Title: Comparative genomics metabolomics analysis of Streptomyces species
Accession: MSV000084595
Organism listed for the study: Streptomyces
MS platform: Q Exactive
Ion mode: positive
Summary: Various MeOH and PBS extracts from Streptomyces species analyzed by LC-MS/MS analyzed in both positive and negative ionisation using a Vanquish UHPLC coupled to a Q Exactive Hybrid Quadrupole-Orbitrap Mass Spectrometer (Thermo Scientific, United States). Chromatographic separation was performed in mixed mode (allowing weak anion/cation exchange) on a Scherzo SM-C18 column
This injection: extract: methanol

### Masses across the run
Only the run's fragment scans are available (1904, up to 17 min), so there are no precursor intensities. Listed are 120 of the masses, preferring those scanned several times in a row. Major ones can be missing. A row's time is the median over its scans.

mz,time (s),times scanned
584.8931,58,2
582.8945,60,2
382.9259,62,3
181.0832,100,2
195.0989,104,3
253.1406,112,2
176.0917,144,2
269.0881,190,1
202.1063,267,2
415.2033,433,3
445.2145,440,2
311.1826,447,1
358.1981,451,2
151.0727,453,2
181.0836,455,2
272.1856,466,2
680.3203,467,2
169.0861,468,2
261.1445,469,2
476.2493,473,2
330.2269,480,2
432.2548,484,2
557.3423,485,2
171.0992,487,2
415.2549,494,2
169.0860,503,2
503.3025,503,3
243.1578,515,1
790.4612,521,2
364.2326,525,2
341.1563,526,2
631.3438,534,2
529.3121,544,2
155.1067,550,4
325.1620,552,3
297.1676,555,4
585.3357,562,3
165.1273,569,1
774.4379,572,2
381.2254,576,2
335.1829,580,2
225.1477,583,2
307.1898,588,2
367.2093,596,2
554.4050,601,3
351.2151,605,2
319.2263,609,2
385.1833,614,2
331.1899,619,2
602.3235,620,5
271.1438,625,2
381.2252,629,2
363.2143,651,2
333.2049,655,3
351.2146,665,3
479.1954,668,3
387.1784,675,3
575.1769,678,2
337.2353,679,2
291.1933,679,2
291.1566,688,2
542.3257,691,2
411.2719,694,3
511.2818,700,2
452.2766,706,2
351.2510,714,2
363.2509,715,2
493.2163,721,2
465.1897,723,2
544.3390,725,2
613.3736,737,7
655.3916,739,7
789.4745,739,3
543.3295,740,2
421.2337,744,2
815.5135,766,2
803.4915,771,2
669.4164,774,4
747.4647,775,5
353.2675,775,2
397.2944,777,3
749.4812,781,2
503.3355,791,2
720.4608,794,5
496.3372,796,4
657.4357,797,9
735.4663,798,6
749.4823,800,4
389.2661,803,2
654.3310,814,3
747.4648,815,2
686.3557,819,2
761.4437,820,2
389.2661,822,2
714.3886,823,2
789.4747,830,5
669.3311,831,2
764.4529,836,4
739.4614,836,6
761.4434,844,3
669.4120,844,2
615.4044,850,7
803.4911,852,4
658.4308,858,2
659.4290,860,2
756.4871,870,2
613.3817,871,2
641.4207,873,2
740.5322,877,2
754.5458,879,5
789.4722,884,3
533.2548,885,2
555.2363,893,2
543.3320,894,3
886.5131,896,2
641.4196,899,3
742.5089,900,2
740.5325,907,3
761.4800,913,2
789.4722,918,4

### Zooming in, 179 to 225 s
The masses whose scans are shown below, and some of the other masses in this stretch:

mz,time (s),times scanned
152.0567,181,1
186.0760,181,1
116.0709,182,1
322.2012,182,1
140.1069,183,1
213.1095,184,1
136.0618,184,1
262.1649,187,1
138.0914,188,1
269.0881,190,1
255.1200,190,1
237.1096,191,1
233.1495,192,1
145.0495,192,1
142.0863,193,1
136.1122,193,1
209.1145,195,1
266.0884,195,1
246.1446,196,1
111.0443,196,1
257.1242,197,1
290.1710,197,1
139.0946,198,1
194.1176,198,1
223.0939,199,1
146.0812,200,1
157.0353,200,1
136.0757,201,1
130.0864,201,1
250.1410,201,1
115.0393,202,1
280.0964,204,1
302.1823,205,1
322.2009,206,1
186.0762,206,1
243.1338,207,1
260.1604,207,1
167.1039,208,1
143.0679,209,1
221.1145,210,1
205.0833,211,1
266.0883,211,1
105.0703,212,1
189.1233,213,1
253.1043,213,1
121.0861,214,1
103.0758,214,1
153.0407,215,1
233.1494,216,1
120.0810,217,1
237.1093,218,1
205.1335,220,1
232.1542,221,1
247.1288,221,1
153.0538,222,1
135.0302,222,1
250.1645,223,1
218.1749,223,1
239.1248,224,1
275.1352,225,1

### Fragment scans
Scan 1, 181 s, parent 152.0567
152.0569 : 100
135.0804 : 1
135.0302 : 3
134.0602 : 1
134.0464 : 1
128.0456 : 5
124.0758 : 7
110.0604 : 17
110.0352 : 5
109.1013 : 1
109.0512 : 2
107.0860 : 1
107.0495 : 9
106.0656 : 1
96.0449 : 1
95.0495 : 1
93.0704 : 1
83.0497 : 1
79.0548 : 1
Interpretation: Ion formula C5H6N5O+; adduct and structure open.

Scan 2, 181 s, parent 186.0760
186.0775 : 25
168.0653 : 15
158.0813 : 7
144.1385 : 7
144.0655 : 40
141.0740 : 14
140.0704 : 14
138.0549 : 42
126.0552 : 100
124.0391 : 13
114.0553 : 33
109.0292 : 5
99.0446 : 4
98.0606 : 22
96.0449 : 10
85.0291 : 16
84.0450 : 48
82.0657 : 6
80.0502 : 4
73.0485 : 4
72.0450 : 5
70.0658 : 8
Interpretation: Ion formula C8H12NO4+; adduct and structure open. Estimated probability 1.00.
Peaks: m/z 70.0658 C4H8N+ (loss of C4H4O4); m/z 72.0450 C3H6NO+ (loss of C5H6O3); m/z 80.0502 C5H6N+ (loss of C3H6O4); m/z 82.0657 C5H8N+ (loss of C3H4O4); m/z 84.0450 C4H6NO+ (loss of C4H6O3); m/z 85.0291 C4H5O2+ (loss of C4H7NO2); m/z 96.0449 C5H6NO+ (loss of C3H6O3); m/z 98.0606 C5H8NO+ (loss of C3H4O3); m/z 99.0446 C5H7O2+ (loss of C3H5NO2); m/z 109.0292 C6H5O2+ (loss of C2H7NO2); m/z 114.0553 C5H8NO2+ (loss of C3H4O2); m/z 124.0391 C6H6NO2+ (loss of C2H6O2); m/z 126.0552 C6H8NO2+ (loss of C2H4O2); m/z 138.0549 C7H8NO2+ (loss of CH4O2); m/z 140.0704 C7H10NO2+ (loss of CH2O2); m/z 144.0655 C6H10NO3+ (loss of C2H2O); m/z 158.0813 C7H12NO3+ (loss of CO); m/z 168.0653 C8H10NO3+ (loss of H2O); m/z 186.0775 C8H12NO4+ precursor

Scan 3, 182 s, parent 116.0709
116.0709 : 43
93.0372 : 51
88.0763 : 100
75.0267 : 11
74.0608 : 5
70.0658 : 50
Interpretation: Ion C5H10NO2+, likely [M+H]+ of C5H9NO2; structure open. Estimated probability 0.83.
Peaks: m/z 70.0658 C4H8N+ (loss of CH2O2); m/z 74.0608 C3H8NO+ (loss of C2H2O); m/z 88.0763 C4H10NO+ (loss of CO); m/z 116.0709 C5H10NO2+ precursor

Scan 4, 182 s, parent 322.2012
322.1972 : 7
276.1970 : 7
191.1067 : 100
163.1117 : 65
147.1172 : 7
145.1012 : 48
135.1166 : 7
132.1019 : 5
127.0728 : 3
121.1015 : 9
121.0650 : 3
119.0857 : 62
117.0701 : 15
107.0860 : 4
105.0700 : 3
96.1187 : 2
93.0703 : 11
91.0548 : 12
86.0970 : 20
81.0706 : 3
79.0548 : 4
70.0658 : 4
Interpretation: CFA-L-isoleucine, C18H27NO4, [M+H]+, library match (level 2). SMILES CCC1C=C(C(=O)NC(C(=O)O)C(C)CC)C2CCC(=O)C2C1 The spectrum does not separate it from CCC1CC2C(=O)CCC2C(C(=O)N=C(C(=O)O)C(C)CC)C1. Class: Organic acids and derivatives / Carboxylic acids and derivatives.
Peaks: m/z 79.0548 C6H7+; m/z 81.0706 C6H9+; m/z 86.0970 C5H12N+; m/z 91.0548 C7H7+; m/z 93.0703 C7H9+; m/z 105.0700 C8H9+; m/z 107.0860 C8H11+; m/z 117.0701 C9H9+; m/z 119.0857 C9H11+; m/z 121.0650 C8H9O+; m/z 121.1015 C9H13+; m/z 132.1019 C6H14NO2+ (loss of C12H14O2); m/z 135.1166 C10H15+ (loss of C8H13NO4); m/z 145.1012 C11H13+ (loss of C7H15NO4); m/z 147.1172 C11H15+ (loss of C7H13NO4); m/z 163.1117 C11H15O+ (loss of C7H13NO3); m/z 191.1067 C12H15O2+ (loss of C6H13NO2); m/z 276.1970 C17H26NO2+ (loss of CH2O2)

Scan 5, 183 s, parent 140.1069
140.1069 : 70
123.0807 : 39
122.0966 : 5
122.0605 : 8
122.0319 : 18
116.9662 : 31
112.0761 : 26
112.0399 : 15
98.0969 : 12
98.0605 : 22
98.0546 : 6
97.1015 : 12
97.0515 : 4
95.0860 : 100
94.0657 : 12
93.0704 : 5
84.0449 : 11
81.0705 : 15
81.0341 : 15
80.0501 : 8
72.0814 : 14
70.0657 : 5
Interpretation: Ion C8H14NO+, likely [M+H]+ of C8H13NO; structure open. Estimated probability 0.85.
Peaks: m/z 70.0657 C4H8N+ (loss of C4H6O); m/z 72.0814 C4H10N+ (loss of C4H4O); m/z 80.0501 C5H6N+ (loss of C3H8O); m/z 81.0341 C5H5O+ (loss of C3H9N); m/z 81.0705 C6H9+ (loss of C2H5NO); m/z 84.0449 C4H6NO+ (loss of C4H8); m/z 93.0704 C7H9+ (loss of CH5NO); m/z 94.0657 C6H8N+ (loss of C2H6O); m/z 95.0860 C7H11+ (loss of CH3NO); m/z 97.1015 C7H13+ (loss of HNCO); m/z 98.0605 C5H8NO+ (loss of C3H6); m/z 98.0969 C6H12N+ (loss of C2H2O); m/z 112.0761 C6H10NO+ (loss of C2H4); m/z 122.0966 C8H12N+ (loss of H2O); m/z 123.0807 C8H11O+ (loss of NH3); m/z 140.1069 C8H14NO+ precursor

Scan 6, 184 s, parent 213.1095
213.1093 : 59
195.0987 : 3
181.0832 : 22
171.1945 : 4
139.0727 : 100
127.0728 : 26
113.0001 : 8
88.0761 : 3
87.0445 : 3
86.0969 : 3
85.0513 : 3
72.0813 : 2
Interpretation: Ion C7H13N6O2+, likely [M+H]+ of C7H12N6O2; structure open. Estimated probability 0.71.
Peaks: m/z 181.0832 C6H9N6O+ (loss of CH4O); m/z 213.1093 C7H13N6O2+ precursor

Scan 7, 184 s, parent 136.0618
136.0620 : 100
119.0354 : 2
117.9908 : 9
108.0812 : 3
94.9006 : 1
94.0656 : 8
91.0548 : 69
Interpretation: Ion formula C5H6N5+; adduct and structure open.

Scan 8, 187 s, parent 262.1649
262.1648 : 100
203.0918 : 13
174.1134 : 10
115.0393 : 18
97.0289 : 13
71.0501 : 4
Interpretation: Ion C12H24NO5+, likely [M+H]+ of C12H23NO5; structure open. Estimated probability 0.88.
Peaks: m/z 71.0501 C4H7O+ (loss of C8H17NO4); m/z 97.0289 C5H5O2+; m/z 115.0393 C5H7O3+ (loss of C7H17NO2); m/z 174.1134 C8H16NO3+ (loss of C4H8O2); m/z 203.0918 C9H15O5+ (loss of C3H9N); m/z 262.1648 C12H24NO5+ precursor

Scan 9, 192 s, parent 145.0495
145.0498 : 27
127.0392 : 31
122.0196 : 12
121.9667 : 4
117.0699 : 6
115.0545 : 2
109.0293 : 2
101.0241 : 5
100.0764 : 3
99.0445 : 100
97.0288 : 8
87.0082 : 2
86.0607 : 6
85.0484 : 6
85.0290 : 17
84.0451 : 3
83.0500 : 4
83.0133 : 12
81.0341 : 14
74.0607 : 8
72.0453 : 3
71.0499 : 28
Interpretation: Ion formula C6H9O4+; adduct and structure open. Estimated probability 1.00.
Peaks: m/z 71.0499 C4H7O+ (loss of C2H2O3); m/z 81.0341 C5H5O+ (loss of CH2O2 + H2O); m/z 83.0133 C4H3O2+ (loss of C2H6O2); m/z 83.0500 C5H7O+ (loss of CH2O3); m/z 85.0290 C4H5O2+ (loss of C2H4O2); m/z 97.0288 C5H5O2+ (loss of CH4O2); m/z 99.0445 C5H7O2+ (loss of CH2O2); m/z 101.0241 C4H5O3+ (loss of C2H4O); m/z 127.0392 C6H7O3+ (loss of H2O); m/z 145.0498 C6H9O4+ precursor

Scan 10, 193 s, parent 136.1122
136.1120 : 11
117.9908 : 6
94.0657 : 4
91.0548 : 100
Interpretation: Ion formula C9H14N+; adduct and structure open. Estimated probability 1.00. Likely class: Benzene and substituted derivatives.
Peaks: m/z 91.0548 C7H7+ (loss of C2H7N); m/z 94.0657 C6H8N+ (loss of C3H6); m/z 136.1120 C9H14N+ precursor

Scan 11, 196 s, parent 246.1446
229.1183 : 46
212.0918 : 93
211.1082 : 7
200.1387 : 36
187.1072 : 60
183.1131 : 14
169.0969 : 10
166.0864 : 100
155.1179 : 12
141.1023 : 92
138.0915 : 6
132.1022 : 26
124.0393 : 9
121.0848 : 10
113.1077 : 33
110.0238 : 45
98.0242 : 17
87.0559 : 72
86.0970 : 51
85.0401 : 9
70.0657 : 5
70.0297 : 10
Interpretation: Ion C10H20N3O4+, likely [M+H]+ of C10H19N3O4; structure open. Estimated probability 0.99. Likely class: Carboxylic acids and derivatives.
Structure candidates for C10H19N3O4 [M+H]+, most likely first: Asparaginyl-Isoleucine, CCC(C)C(NC(=O)C(N)CC(N)=O)C(=O)O 0.18; Asn-Leu, CC(C)CC(NC(=O)C(N)CC(N)=O)C(=O)O 0.04; something else 0.78
Peaks: m/z 70.0297 C3H4NO+ (loss of C7H16N2O3); m/z 70.0657 C4H8N+ (loss of C6H12N2O4); m/z 85.0401 C3H5N2O+ (loss of C7H15NO3); m/z 86.0970 C5H12N+ (loss of C5H8N2O4); m/z 87.0559 C3H7N2O+ (loss of C7H13NO3); m/z 98.0242 C4H4NO2+ (loss of C6H16N2O2); m/z 110.0238 C5H4NO2+; m/z 113.1077 C6H13N2+ (loss of C4H7NO4); m/z 124.0393 C6H6NO2+; m/z 132.1022 C6H14NO2+ (loss of C4H6N2O2); m/z 138.0915 C8H12NO+ (loss of C2H8N2O3); m/z 141.1023 C7H13N2O+ (loss of C3H7NO3); m/z 155.1179 C8H15N2O+ (loss of C2H5NO3); m/z 166.0864 C9H12NO2+; m/z 169.0969 C8H13N2O2+ (loss of C2H7NO2); m/z 183.1131 C9H15N2O2+ (loss of CH5NO2); m/z 187.1072 C8H15N2O3+ (loss of C2H5NO); m/z 211.1082 C10H15N2O3+ (loss of H2O + NH3); m/z 229.1183 C10H17N2O4+ (loss of NH3)

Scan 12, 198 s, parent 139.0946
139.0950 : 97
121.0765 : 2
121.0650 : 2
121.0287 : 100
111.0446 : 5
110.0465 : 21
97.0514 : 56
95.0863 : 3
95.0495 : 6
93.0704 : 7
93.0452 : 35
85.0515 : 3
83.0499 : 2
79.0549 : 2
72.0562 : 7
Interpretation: Best ion formula, uncertain: C8H12NO+. What was isolated is the M+1 isotope of that ion.

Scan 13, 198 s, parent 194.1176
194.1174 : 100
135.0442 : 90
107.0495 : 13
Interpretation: Ion formula C11H16NO2+; adduct and structure open. Estimated probability 0.99.
Peaks: m/z 107.0495 C7H7O+ (loss of C4H9NO); m/z 135.0442 C8H7O2+ (loss of C3H9N); m/z 194.1174 C11H16NO2+ precursor

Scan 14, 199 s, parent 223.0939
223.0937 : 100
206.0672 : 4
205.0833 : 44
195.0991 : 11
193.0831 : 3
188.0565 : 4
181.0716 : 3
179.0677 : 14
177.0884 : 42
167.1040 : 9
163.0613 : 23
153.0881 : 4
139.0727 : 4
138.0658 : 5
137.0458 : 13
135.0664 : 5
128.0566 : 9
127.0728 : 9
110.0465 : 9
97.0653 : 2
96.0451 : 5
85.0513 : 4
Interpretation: Ion C8H11N6O2+, likely [M+H]+ of C8H10N6O2; structure open. Estimated probability 0.79.
Structure candidates for C8H10N6O2 [M+H]+, most likely first: 2-[(2-amino-9H-purin-6-yl)amino]propanoic acid, CC(Nc1nc(N)nc2[nH]cnc12)C(=O)O 0.15; something else 0.85
Peaks: m/z 96.0451 C5H6NO+ (loss of C3H5N5O); m/z 135.0664 C6H7N4+ (loss of C2H4N2O2); m/z 137.0458 C5H5N4O+ (loss of C3H6N2O); m/z 138.0658 C6H8N3O+ (loss of C2H3N3O); m/z 163.0613 C7H7N4O+ (loss of CH4N2O); m/z 167.1040 C6H11N6+ (loss of C2O2); m/z 177.0884 C7H9N6+ (loss of CH2O2); m/z 179.0677 C6H7N6O+ (loss of C2H4O); m/z 188.0565 C8H6N5O+ (loss of H2O + NH3); m/z 193.0831 C7H9N6O+ (loss of CH2O); m/z 195.0991 C7H11N6O+ (loss of CO); m/z 205.0833 C8H9N6O+ (loss of H2O); m/z 206.0672 C8H8N5O2+ (loss of NH3); m/z 223.0937 C8H11N6O2+ precursor

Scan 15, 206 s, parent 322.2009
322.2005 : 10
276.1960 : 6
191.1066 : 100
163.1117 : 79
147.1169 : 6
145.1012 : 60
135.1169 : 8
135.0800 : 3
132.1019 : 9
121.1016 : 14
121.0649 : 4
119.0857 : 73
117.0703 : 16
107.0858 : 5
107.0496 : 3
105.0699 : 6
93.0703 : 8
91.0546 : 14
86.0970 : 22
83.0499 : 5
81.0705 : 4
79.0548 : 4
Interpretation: CFA-L-isoleucine, C18H27NO4, [M+H]+, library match (level 2). SMILES CCC1C=C(C(=O)NC(C(=O)O)C(C)CC)C2CCC(=O)C2C1 The spectrum does not separate it from CCC1CC2C(=O)CCC2C(C(=O)N=C(C(=O)O)C(C)CC)C1. Compound class: Carboxylic acids and derivatives.
Peaks: m/z 79.0548 C6H7+; m/z 81.0705 C6H9+; m/z 83.0499 C5H7O+; m/z 86.0970 C5H12N+; m/z 91.0546 C7H7+; m/z 93.0703 C7H9+; m/z 105.0699 C8H9+; m/z 107.0496 C7H7O+; m/z 107.0858 C8H11+; m/z 117.0703 C9H9+; m/z 119.0857 C9H11+; m/z 121.0649 C8H9O+; m/z 121.1016 C9H13+; m/z 132.1019 C6H14NO2+ (loss of C12H14O2); m/z 135.0800 C9H11O+ (loss of C9H17NO3); m/z 135.1169 C10H15+ (loss of C8H13NO4); m/z 145.1012 C11H13+ (loss of C7H15NO4); m/z 147.1169 C11H15+ (loss of C7H13NO4); m/z 163.1117 C11H15O+ (loss of C7H13NO3); m/z 191.1066 C12H15O2+ (loss of C6H13NO2); m/z 276.1960 C17H26NO2+ (loss of CH2O2); m/z 322.2005 C18H28NO4+ precursor

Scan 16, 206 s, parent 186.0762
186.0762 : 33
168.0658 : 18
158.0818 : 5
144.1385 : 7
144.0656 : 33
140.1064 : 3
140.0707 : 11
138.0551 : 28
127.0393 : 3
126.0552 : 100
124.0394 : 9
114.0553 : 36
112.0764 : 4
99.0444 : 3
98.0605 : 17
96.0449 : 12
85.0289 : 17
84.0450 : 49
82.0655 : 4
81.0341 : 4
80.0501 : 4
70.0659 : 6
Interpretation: Ion formula C8H12NO4+; adduct and structure open. Estimated probability 1.00.
Peaks: m/z 70.0659 C4H8N+ (loss of C4H4O4); m/z 84.0450 C4H6NO+ (loss of C4H6O3); m/z 85.0289 C4H5O2+ (loss of C4H7NO2); m/z 96.0449 C5H6NO+ (loss of C3H6O3); m/z 98.0605 C5H8NO+ (loss of C3H4O3); m/z 112.0764 C6H10NO+ (loss of C2H2O3); m/z 114.0553 C5H8NO2+ (loss of C3H4O2); m/z 124.0394 C6H6NO2+ (loss of C2H6O2); m/z 126.0552 C6H8NO2+ (loss of C2H4O2); m/z 138.0551 C7H8NO2+ (loss of CH4O2); m/z 140.0707 C7H10NO2+ (loss of CH2O2); m/z 144.0656 C6H10NO3+ (loss of C2H2O); m/z 158.0818 C7H12NO3+ (loss of CO); m/z 168.0658 C8H10NO3+ (loss of H2O); m/z 186.0762 C8H12NO4+ precursor

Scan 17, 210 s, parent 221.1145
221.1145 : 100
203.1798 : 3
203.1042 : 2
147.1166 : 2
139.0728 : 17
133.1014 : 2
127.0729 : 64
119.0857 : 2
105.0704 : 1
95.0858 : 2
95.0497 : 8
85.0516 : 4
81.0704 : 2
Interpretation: Ion C9H13N6O+, likely [M+H]+ of C9H12N6O; structure open. Estimated probability 0.97. Likely class: Triazines.

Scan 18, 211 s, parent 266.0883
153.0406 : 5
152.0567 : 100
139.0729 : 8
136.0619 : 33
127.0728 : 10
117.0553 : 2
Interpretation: Ion C10H12N5O4+, likely [M+H]+ of C10H11N5O4; structure open. Estimated probability 0.77.
Peaks: m/z 136.0619 C5H6N5+ (loss of C5H6O4); m/z 152.0567 C5H6N5O+ (loss of C5H6O3); m/z 153.0406 C5H5N4O2+ (loss of C5H7NO2)

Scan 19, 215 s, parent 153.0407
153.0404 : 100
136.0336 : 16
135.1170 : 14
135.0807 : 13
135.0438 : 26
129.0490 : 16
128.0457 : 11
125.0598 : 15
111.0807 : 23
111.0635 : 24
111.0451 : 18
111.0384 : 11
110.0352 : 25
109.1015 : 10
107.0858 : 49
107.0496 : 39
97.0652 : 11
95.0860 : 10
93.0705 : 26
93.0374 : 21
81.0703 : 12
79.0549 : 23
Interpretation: Best ion formula, uncertain: C5H5N4O2+.

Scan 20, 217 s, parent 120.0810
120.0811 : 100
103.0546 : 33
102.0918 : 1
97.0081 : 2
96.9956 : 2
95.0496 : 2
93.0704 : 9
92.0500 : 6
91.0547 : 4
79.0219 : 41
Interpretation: Ion formula C8H10N+; adduct and structure open. Estimated probability 1.00.
Peaks: m/z 91.0547 C7H7+ (loss of CH3N); m/z 92.0500 C6H6N+ (loss of C2H4); m/z 93.0704 C7H9+ (loss of HCN); m/z 103.0546 C8H7+ (loss of NH3); m/z 120.0811 C8H10N+ precursor

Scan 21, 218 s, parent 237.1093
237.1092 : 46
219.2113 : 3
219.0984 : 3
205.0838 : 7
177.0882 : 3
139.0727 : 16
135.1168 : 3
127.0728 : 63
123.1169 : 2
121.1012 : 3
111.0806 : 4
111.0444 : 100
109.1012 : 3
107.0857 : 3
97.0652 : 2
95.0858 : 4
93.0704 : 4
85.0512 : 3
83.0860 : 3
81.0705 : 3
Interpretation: Ion formula C11H18NaO4+; adduct and structure open. This ion alone may not settle the call. Estimated probability 0.94.
Peaks: m/z 95.0858 C7H11+ (loss of C4H7NaO4); m/z 111.0444 C6H7O2+ (loss of C5H11NaO2); m/z 111.0806 C7H11O+ (loss of C4H7NaO3); m/z 127.0728 C5H12NaO2+ (loss of C6H6O2); m/z 139.0727 C6H12NaO2+ (loss of C5H6O2); m/z 205.0838 C10H14NaO3+ (loss of CH4O); m/z 237.1092 C11H18NaO4+ precursor

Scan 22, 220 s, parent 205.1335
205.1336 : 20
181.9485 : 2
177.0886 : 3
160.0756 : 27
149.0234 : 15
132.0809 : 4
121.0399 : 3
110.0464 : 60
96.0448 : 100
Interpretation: Ion C12H17N2O+, likely [M+H]+ of C12H16N2O; structure open. Estimated probability 0.98.
Peaks: m/z 96.0448 C5H6NO+ (loss of C7H11N); m/z 160.0756 C10H10NO+ (loss of C2H7N); m/z 205.1336 C12H17N2O+ precursor

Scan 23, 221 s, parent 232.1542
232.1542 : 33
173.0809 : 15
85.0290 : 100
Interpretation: [M+H]+ of CAR 4:0, C11H21NO4 (rule-based lipid annotation).
Peaks: m/z 85.0290 C4H5O2+ (loss of C7H17NO2); m/z 173.0809 C8H13O4+ (loss of C3H9N); m/z 232.1542 C11H22NO4+ precursor

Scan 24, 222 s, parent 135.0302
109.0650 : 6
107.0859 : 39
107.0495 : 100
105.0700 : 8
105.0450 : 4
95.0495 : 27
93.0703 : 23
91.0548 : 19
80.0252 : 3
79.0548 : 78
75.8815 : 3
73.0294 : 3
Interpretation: Best ion formula, uncertain: C5H3N4O+. This ion alone may not settle the call. Some main peaks are unassigned, so the spectrum may be mixed.

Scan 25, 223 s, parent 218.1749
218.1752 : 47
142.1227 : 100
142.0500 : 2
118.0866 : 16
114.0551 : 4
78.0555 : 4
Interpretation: Ion formula C11H24NO3+; adduct and structure open. Estimated probability 0.99.
Peaks: m/z 118.0866 C5H12NO2+ (loss of C6H12O); m/z 142.1227 C8H16NO+ (loss of C3H8O2); m/z 218.1752 C11H24NO3+ precursor

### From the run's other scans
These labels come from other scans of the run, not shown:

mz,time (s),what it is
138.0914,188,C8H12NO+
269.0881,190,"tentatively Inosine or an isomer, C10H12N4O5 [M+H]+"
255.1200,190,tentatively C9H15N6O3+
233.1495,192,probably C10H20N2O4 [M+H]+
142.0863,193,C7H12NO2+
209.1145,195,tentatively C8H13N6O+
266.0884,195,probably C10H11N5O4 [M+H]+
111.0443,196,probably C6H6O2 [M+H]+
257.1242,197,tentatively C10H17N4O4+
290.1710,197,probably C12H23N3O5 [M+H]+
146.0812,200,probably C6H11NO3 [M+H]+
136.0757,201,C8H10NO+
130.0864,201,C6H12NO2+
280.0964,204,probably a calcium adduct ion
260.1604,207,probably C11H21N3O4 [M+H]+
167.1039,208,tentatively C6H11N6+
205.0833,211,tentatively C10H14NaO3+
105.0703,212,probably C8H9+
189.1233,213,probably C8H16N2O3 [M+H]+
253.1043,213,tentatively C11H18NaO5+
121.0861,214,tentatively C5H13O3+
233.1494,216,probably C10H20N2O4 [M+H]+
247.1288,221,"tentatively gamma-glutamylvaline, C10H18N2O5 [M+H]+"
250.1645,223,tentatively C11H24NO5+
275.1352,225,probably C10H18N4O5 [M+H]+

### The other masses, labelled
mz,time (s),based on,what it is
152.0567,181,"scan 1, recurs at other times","probably C5H6N5O+ (perhaps background, or a peak's tail)"
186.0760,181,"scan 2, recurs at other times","C8H12NO4+ (perhaps background, or a peak's tail)"
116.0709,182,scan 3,probably C5H9NO2 [M+H]+
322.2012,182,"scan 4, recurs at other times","putatively CFA-L-isoleucine or an isomer, C18H27NO4 [M+H]+ (perhaps background, or a peak's tail)"
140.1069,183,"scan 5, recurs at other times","probably C8H13NO [M+H]+ (perhaps background, or a peak's tail)"
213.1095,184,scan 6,probably C7H12N6O2 [M+H]+
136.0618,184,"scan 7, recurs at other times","probably C5H6N5+ (perhaps background, or a peak's tail)"
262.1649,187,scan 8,probably C12H23NO5 [M+H]+
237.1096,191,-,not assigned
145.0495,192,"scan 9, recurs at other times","C6H9O4+ (perhaps background, or a peak's tail)"
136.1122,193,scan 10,C9H14N+
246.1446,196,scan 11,probably C10H19N3O4 [M+H]+
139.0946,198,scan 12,perhaps an isotope peak of C8H12NO+
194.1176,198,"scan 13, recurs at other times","C11H16NO2+ (perhaps background, or a peak's tail)"
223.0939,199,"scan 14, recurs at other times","probably C8H10N6O2 [M+H]+ (perhaps background, or a peak's tail)"
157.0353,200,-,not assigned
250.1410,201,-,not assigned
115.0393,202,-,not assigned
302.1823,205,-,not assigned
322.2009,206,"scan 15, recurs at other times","putatively CFA-L-isoleucine or an isomer, C18H27NO4 [M+H]+ (perhaps background, or a peak's tail)"
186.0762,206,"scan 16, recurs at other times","C8H12NO4+ (perhaps background, or a peak's tail)"
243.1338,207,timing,probably [M+H-NH3]+ of the molecule that gives 260.1604 (C11H21N3O4)
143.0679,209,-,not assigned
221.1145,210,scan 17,probably C9H12N6O [M+H]+
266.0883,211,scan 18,probably C10H11N5O4 [M+H]+
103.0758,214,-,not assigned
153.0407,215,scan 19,tentatively C5H5N4O2+
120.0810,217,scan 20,C8H10N+
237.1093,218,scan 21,probably C11H18NaO4+
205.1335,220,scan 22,probably C12H16N2O [M+H]+
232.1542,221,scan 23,"CAR 4:0, C11H21NO4 [M+H]+"
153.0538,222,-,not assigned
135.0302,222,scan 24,tentatively C5H3N4O+ (the spectrum may be mixed)
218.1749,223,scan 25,C11H24NO3+
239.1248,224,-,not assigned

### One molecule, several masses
- At 207 s, 2 masses probably come from one molecule, C11H21N3O4: 260.1604 [M+H]+ and 243.1338 [M+H-NH3]+.